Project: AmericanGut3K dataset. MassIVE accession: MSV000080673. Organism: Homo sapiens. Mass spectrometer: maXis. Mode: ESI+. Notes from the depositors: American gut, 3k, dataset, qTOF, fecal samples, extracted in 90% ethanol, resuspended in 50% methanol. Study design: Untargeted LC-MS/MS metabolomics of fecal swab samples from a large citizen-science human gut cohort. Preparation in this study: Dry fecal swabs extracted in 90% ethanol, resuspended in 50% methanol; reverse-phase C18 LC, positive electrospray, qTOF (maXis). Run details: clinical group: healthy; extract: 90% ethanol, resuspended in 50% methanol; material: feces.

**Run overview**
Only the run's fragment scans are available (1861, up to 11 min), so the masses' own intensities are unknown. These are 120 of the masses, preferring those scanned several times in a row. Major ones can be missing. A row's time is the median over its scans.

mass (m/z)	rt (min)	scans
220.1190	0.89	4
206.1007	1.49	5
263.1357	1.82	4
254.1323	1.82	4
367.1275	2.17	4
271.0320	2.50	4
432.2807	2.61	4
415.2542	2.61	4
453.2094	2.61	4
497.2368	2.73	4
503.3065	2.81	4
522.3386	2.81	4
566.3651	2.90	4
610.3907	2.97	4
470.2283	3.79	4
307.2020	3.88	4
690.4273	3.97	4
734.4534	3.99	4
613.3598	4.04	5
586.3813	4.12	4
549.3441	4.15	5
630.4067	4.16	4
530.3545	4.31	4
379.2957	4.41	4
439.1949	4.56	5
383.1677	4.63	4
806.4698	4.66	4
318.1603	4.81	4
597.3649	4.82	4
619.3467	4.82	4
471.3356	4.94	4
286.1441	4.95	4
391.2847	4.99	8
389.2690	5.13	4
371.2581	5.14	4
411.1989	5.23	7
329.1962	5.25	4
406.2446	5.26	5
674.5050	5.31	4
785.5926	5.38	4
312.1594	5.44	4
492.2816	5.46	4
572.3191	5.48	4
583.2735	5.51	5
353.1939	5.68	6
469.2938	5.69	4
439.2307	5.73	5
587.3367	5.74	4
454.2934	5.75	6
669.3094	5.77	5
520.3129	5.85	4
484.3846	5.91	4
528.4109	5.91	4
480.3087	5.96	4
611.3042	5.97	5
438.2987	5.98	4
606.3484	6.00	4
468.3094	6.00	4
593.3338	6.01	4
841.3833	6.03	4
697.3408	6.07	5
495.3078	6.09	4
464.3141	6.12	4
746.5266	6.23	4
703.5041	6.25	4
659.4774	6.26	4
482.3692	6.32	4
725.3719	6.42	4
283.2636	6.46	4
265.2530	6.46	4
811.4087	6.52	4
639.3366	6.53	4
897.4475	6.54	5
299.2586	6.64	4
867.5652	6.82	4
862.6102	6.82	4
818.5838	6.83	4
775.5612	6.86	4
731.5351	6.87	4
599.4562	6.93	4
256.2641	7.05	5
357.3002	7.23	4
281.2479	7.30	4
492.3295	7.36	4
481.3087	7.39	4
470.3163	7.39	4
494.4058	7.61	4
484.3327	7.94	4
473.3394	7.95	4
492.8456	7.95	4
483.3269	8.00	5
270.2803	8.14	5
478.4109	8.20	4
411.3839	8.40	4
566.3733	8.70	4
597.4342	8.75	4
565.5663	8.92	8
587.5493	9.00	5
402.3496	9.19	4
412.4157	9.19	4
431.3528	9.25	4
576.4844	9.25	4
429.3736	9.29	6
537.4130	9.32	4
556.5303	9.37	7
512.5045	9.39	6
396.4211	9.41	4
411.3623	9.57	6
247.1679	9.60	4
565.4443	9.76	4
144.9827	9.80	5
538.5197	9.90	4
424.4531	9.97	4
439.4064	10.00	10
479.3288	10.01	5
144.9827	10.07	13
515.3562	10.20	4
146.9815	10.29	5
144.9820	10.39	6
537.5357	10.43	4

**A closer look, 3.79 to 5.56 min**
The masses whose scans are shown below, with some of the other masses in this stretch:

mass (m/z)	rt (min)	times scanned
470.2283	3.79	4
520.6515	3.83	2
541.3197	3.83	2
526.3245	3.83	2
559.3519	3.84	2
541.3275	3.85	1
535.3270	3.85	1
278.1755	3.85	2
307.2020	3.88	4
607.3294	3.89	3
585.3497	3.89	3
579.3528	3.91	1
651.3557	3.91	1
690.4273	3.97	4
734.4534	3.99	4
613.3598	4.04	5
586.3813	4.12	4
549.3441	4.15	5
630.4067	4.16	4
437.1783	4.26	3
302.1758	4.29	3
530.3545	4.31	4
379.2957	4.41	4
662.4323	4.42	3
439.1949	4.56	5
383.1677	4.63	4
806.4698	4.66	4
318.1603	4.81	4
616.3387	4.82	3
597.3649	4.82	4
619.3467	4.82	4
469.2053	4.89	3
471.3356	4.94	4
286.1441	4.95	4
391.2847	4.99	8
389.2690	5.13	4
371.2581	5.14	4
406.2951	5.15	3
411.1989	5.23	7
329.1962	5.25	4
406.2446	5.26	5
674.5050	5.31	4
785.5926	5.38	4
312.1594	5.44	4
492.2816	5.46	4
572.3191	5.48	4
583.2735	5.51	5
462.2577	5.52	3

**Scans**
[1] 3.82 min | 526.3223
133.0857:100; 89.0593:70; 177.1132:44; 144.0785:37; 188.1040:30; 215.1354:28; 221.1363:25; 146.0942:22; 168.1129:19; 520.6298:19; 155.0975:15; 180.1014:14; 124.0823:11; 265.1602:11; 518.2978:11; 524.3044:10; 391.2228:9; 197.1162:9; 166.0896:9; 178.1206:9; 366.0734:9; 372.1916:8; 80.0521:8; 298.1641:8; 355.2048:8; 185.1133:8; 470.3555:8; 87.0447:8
Tentative composition C24H48NO11+. A better scan would help confirm this.
Peak assignments:
  265.1602: C19H21O+
  180.1014: C10H14NO2+
  177.1132: C8H17O4+
  133.0857: C6H13O3+
  89.0593: C4H9O2+
  87.0447: C4H7O2+

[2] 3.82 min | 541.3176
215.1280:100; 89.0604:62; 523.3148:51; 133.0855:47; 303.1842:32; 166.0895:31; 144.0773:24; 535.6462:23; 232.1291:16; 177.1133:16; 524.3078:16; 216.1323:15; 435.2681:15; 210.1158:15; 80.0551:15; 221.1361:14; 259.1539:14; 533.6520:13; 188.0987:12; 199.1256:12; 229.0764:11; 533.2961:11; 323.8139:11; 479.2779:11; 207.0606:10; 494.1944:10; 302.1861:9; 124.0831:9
Small ions: 144.0773 C5H10N3O2+, 89.0604 C4H9O2+. No confident formula. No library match.

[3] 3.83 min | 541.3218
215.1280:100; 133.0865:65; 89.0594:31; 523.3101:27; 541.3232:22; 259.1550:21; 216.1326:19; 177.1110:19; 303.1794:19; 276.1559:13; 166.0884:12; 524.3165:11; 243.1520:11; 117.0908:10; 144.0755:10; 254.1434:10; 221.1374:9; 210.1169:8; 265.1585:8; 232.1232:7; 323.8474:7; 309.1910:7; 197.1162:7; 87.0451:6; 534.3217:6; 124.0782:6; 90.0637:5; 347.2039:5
Ion C25H49O12+, likely [M+H]+ of C25H48O12; structure open. A better scan would help confirm this.
Candidates for C25H48O12 [M+H]+, with the chance of each:
  O=C(O)CCCCCCCC(=O)OCCOCCOCCOCCOCCOCCOCCOCCO (in silico): 15%
  something else: 85%
Peak assignments:
  541.3232: precursor
  309.1910: C14H29O7+
  265.1585: C19H21O+
  259.1550: C13H23O5+
  215.1280: C11H19O4+
  133.0865: C6H13O3+
  117.0908: C6H13O2+
  89.0594: C4H9O2+
  87.0451: C4H7O2+

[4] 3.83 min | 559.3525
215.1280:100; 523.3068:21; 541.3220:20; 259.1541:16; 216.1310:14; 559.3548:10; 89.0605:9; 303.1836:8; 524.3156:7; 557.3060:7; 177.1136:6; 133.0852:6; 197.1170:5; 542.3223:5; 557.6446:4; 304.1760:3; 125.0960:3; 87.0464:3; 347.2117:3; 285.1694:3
Small ions: 89.0605 C4H9O2+. Formula candidates: C27H51N4O6S+, score 0.11. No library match.

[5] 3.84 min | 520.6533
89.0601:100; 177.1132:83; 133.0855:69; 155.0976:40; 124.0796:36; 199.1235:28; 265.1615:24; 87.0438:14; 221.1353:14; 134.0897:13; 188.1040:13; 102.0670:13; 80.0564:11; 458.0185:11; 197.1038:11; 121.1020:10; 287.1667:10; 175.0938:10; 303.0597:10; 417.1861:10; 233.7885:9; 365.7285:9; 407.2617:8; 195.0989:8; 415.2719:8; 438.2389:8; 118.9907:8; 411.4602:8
Small ions: 121.1020 C9H13+, 89.0601 C4H9O2+, 87.0438 C4H7O2+. No confident formula. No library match.

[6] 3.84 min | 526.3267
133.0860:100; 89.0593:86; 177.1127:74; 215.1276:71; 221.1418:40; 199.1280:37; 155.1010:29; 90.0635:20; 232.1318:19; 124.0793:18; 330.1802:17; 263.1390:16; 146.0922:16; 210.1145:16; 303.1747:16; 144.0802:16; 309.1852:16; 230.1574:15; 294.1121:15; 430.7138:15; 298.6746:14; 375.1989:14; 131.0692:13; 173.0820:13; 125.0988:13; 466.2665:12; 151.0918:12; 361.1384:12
Small ions: 146.0922 C5H12N3O2+, 133.0860 C6H13O3+, 89.0593 C4H9O2+. No confident formula. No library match.

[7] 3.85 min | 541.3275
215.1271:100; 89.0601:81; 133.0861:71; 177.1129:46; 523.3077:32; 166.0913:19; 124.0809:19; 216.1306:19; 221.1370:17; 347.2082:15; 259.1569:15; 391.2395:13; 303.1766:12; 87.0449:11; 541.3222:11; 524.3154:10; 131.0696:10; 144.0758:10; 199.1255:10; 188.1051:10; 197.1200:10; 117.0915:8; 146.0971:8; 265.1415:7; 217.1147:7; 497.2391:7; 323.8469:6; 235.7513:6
Small ions: 146.0971 C10H12N+, 133.0861 C6H13O3+, 117.0915 C6H13O2+, 89.0601 C4H9O2+, 87.0449 C4H7O2+. No confident formula. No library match.

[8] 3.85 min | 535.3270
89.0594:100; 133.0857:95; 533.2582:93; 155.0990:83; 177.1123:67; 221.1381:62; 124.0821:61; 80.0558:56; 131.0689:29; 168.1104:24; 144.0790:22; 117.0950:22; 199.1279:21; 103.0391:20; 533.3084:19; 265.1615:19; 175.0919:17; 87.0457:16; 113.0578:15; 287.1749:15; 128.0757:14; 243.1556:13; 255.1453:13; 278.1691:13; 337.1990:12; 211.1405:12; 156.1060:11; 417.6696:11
Tentative composition C30H47O8+. A better scan would help confirm this. Some main peaks are unassigned, so the spectrum may be mixed.

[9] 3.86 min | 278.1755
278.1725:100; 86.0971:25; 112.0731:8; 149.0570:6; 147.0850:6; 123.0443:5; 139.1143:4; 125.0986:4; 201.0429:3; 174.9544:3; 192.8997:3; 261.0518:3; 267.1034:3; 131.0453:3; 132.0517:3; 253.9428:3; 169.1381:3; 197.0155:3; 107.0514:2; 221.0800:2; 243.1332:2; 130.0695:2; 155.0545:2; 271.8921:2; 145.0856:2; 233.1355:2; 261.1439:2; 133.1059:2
Small ions: 123.0443 C7H7O2+, 86.0971 C5H12N+. No confident formula. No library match.

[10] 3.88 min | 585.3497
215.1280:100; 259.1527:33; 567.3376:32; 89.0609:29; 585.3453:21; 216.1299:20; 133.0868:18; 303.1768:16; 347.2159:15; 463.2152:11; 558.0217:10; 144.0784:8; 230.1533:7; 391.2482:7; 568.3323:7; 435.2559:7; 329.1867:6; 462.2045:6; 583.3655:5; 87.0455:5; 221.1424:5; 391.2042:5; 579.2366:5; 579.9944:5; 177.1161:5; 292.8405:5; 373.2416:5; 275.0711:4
Ion C27H53O13+, likely [M+H]+ of C27H52O13; structure open. A better scan would help confirm this.
Candidates for C27H52O13 [M+H]+, with the chance of each:
  C#CCOCCOCCOCCOCCOCCOCCOCCOCCOCCOCCOCCOCCO: 35%
  something else: 65%
Peak assignments:
  585.3453: precursor
  567.3376: C27H51O12+ loss of H2O
  215.1280: C11H19O4+
  133.0868: C6H13O3+
  89.0609: C4H9O2+

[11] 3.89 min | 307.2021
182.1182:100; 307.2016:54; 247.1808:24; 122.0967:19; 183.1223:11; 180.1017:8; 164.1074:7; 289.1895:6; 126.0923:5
Tentative composition C17H27N2O3+.
Peak assignments:
  307.2016: precursor
  247.1808: C15H23N2O+ loss of C2H4O2
  182.1182: C10H16NO2+ loss of C7H11NO
  180.1017: C10H14NO2+ loss of C7H13NO
  164.1074: C10H14NO+ loss of C7H13NO2
  126.0923: C7H12NO+ loss of C10H15NO2
  122.0967: C8H12N+ loss of C9H15NO3

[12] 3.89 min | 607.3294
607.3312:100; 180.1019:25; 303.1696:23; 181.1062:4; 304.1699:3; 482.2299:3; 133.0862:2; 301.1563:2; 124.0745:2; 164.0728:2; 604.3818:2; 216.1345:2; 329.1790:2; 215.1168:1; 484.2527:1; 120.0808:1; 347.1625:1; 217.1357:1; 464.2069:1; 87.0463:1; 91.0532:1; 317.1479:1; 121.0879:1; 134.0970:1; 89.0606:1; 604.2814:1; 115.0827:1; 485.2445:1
Elutes with scan 10, and together they fit one molecule, C27H52O13, as [M+H]+ there and [M+Na]+ here. The ion is then C27H52NaO13+.

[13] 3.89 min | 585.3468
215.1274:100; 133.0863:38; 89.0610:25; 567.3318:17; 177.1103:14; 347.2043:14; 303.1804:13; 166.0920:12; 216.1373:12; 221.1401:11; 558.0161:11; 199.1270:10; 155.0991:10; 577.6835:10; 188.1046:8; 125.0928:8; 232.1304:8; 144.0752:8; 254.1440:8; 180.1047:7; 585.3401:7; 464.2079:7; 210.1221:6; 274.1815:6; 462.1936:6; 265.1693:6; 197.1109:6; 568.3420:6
Ion C27H53O13+, likely [M+H]+ of C27H52O13; structure open. A better scan would help confirm this.
Candidates for C27H52O13 [M+H]+, with the chance of each:
  C#CCOCCOCCOCCOCCOCCOCCOCCOCCOCCOCCOCCOCCO: 35%
  something else: 65%
Peak assignments:
  303.1804: C15H27O6+
  215.1274: C11H19O4+
  133.0863: C6H13O3+

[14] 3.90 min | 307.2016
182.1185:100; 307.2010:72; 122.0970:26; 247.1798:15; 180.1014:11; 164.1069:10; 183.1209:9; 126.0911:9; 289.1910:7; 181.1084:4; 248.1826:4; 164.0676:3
Ion C17H27N2O3+, likely [M+H]+ of C17H26N2O3; structure open. A better scan would help confirm this.
Peak assignments:
  307.2010: precursor
  289.1910: C17H25N2O2+ loss of H2O
  182.1185: C10H16NO2+ loss of C7H11NO
  180.1014: C10H14NO2+ loss of C7H13NO
  164.1069: C10H14NO+ loss of C7H13NO2
  126.0911: C7H12NO+ loss of C10H15NO2
  122.0970: C8H12N+ loss of C9H15NO3

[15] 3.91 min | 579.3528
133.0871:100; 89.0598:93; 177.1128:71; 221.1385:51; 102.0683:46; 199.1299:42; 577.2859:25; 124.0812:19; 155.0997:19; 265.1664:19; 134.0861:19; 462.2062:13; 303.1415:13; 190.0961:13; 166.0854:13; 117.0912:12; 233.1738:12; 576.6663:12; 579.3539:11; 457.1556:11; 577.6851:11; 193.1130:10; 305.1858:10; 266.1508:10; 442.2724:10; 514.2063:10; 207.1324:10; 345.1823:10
Tentative composition C32H51O9+. A better scan would help confirm this.
Peak assignments:
  579.3539: precursor
  117.0912: C6H13O2+

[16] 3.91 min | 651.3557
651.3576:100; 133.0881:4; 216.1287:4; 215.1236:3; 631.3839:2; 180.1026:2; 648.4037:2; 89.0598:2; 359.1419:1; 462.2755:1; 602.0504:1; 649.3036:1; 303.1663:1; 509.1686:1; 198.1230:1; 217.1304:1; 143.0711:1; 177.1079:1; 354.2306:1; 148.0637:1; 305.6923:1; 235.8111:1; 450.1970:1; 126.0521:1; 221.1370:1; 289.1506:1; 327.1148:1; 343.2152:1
Tentative composition C29H56NaO14+. Another ion of the same compound would help confirm this.

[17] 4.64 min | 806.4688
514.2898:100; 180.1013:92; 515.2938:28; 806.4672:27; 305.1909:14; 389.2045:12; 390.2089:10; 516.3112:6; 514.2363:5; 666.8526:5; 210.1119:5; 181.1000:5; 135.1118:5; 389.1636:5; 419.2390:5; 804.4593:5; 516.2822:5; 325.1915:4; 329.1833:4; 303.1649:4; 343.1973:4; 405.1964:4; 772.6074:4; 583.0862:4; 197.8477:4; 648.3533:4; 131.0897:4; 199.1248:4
Tentative composition C43H68NO13+. Another ion of the same compound would help confirm this.

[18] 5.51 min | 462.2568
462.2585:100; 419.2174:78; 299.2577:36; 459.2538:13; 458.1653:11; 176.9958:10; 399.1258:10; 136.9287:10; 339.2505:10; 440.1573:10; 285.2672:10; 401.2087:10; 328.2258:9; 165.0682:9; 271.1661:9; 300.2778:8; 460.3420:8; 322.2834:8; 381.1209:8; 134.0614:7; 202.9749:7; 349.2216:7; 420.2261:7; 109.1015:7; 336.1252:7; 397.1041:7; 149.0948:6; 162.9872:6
Small ions: 109.1015 C8H13+. No confident formula. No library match.

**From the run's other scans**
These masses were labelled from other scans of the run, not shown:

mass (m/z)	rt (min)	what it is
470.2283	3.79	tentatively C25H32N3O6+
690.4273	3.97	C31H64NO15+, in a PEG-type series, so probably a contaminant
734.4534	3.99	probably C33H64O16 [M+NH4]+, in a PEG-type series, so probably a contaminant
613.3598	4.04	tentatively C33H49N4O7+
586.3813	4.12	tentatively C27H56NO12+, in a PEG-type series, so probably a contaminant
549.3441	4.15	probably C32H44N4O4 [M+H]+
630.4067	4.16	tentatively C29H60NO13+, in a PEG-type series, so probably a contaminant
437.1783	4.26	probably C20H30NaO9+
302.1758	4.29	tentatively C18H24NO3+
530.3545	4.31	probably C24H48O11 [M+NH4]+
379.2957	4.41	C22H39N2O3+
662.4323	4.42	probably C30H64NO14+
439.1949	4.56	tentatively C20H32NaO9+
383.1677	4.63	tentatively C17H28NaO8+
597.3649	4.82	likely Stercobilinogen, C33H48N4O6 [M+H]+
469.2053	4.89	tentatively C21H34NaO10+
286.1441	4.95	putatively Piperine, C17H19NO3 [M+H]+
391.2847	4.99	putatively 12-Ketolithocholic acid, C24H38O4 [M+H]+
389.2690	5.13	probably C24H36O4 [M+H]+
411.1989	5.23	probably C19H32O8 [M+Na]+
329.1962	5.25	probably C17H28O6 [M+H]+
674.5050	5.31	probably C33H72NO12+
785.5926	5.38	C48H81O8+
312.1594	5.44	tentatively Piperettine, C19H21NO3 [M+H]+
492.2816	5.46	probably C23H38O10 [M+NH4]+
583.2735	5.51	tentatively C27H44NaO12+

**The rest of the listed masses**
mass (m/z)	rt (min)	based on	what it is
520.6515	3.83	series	probably a PEG-type polymer or detergent, in a series 44.026 Da apart in neutral mass
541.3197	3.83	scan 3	probably C25H48O12 [M+H]+
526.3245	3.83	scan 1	tentatively C24H48NO11+
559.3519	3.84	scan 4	no label
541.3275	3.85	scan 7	no label
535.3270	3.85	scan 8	tentatively C30H47O8+ (the spectrum may be mixed), in a PEG-type series, so probably a contaminant
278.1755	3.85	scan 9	no label
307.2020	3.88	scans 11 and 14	probably C17H26N2O3 [M+H]+
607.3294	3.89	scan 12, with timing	probably [M+Na]+ of the molecule that gives 585.3497 (C27H52O13), in a PEG-type series, so probably a contaminant
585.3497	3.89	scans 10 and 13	probably C27H52O13 [M+H]+, in a PEG-type series, so probably a contaminant
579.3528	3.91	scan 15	tentatively C32H51O9+
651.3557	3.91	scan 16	tentatively C29H56NaO14+
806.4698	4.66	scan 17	tentatively C43H68NO13+
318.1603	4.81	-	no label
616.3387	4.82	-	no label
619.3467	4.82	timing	probably [M+Na]+ of the molecule that gives 597.3649 (likely Stercobilinogen)
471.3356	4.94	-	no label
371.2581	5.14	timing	probably [M+H-H2O]+ of the molecule that gives 389.2690 (C24H36O4)
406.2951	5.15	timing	probably [M+NH4]+ of the molecule that gives 389.2690 (C24H36O4)
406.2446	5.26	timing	probably [M+NH4]+ of the molecule that gives 411.1989 (C19H32O8)
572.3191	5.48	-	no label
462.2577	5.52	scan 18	no label

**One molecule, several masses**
- At 3.89 min, 2 masses probably come from one molecule, C27H52O13, in a PEG-type series, so probably a contaminant: 585.3497 [M+H]+ and 607.3294 [M+Na]+.
- At 4.82 min, 2 masses probably come from one molecule, likely Stercobilinogen (C33H48N4O6): 597.3649 [M+H]+ and 619.3467 [M+Na]+.
- At 5.13 min, 3 masses probably come from one molecule, C24H36O4: 389.2690 [M+H]+, 406.2951 [M+NH4]+ and 371.2581 [M+H-H2O]+.
- At 5.23 min, 2 masses probably come from one molecule, C19H32O8: 411.1989 [M+Na]+ and 406.2446 [M+NH4]+.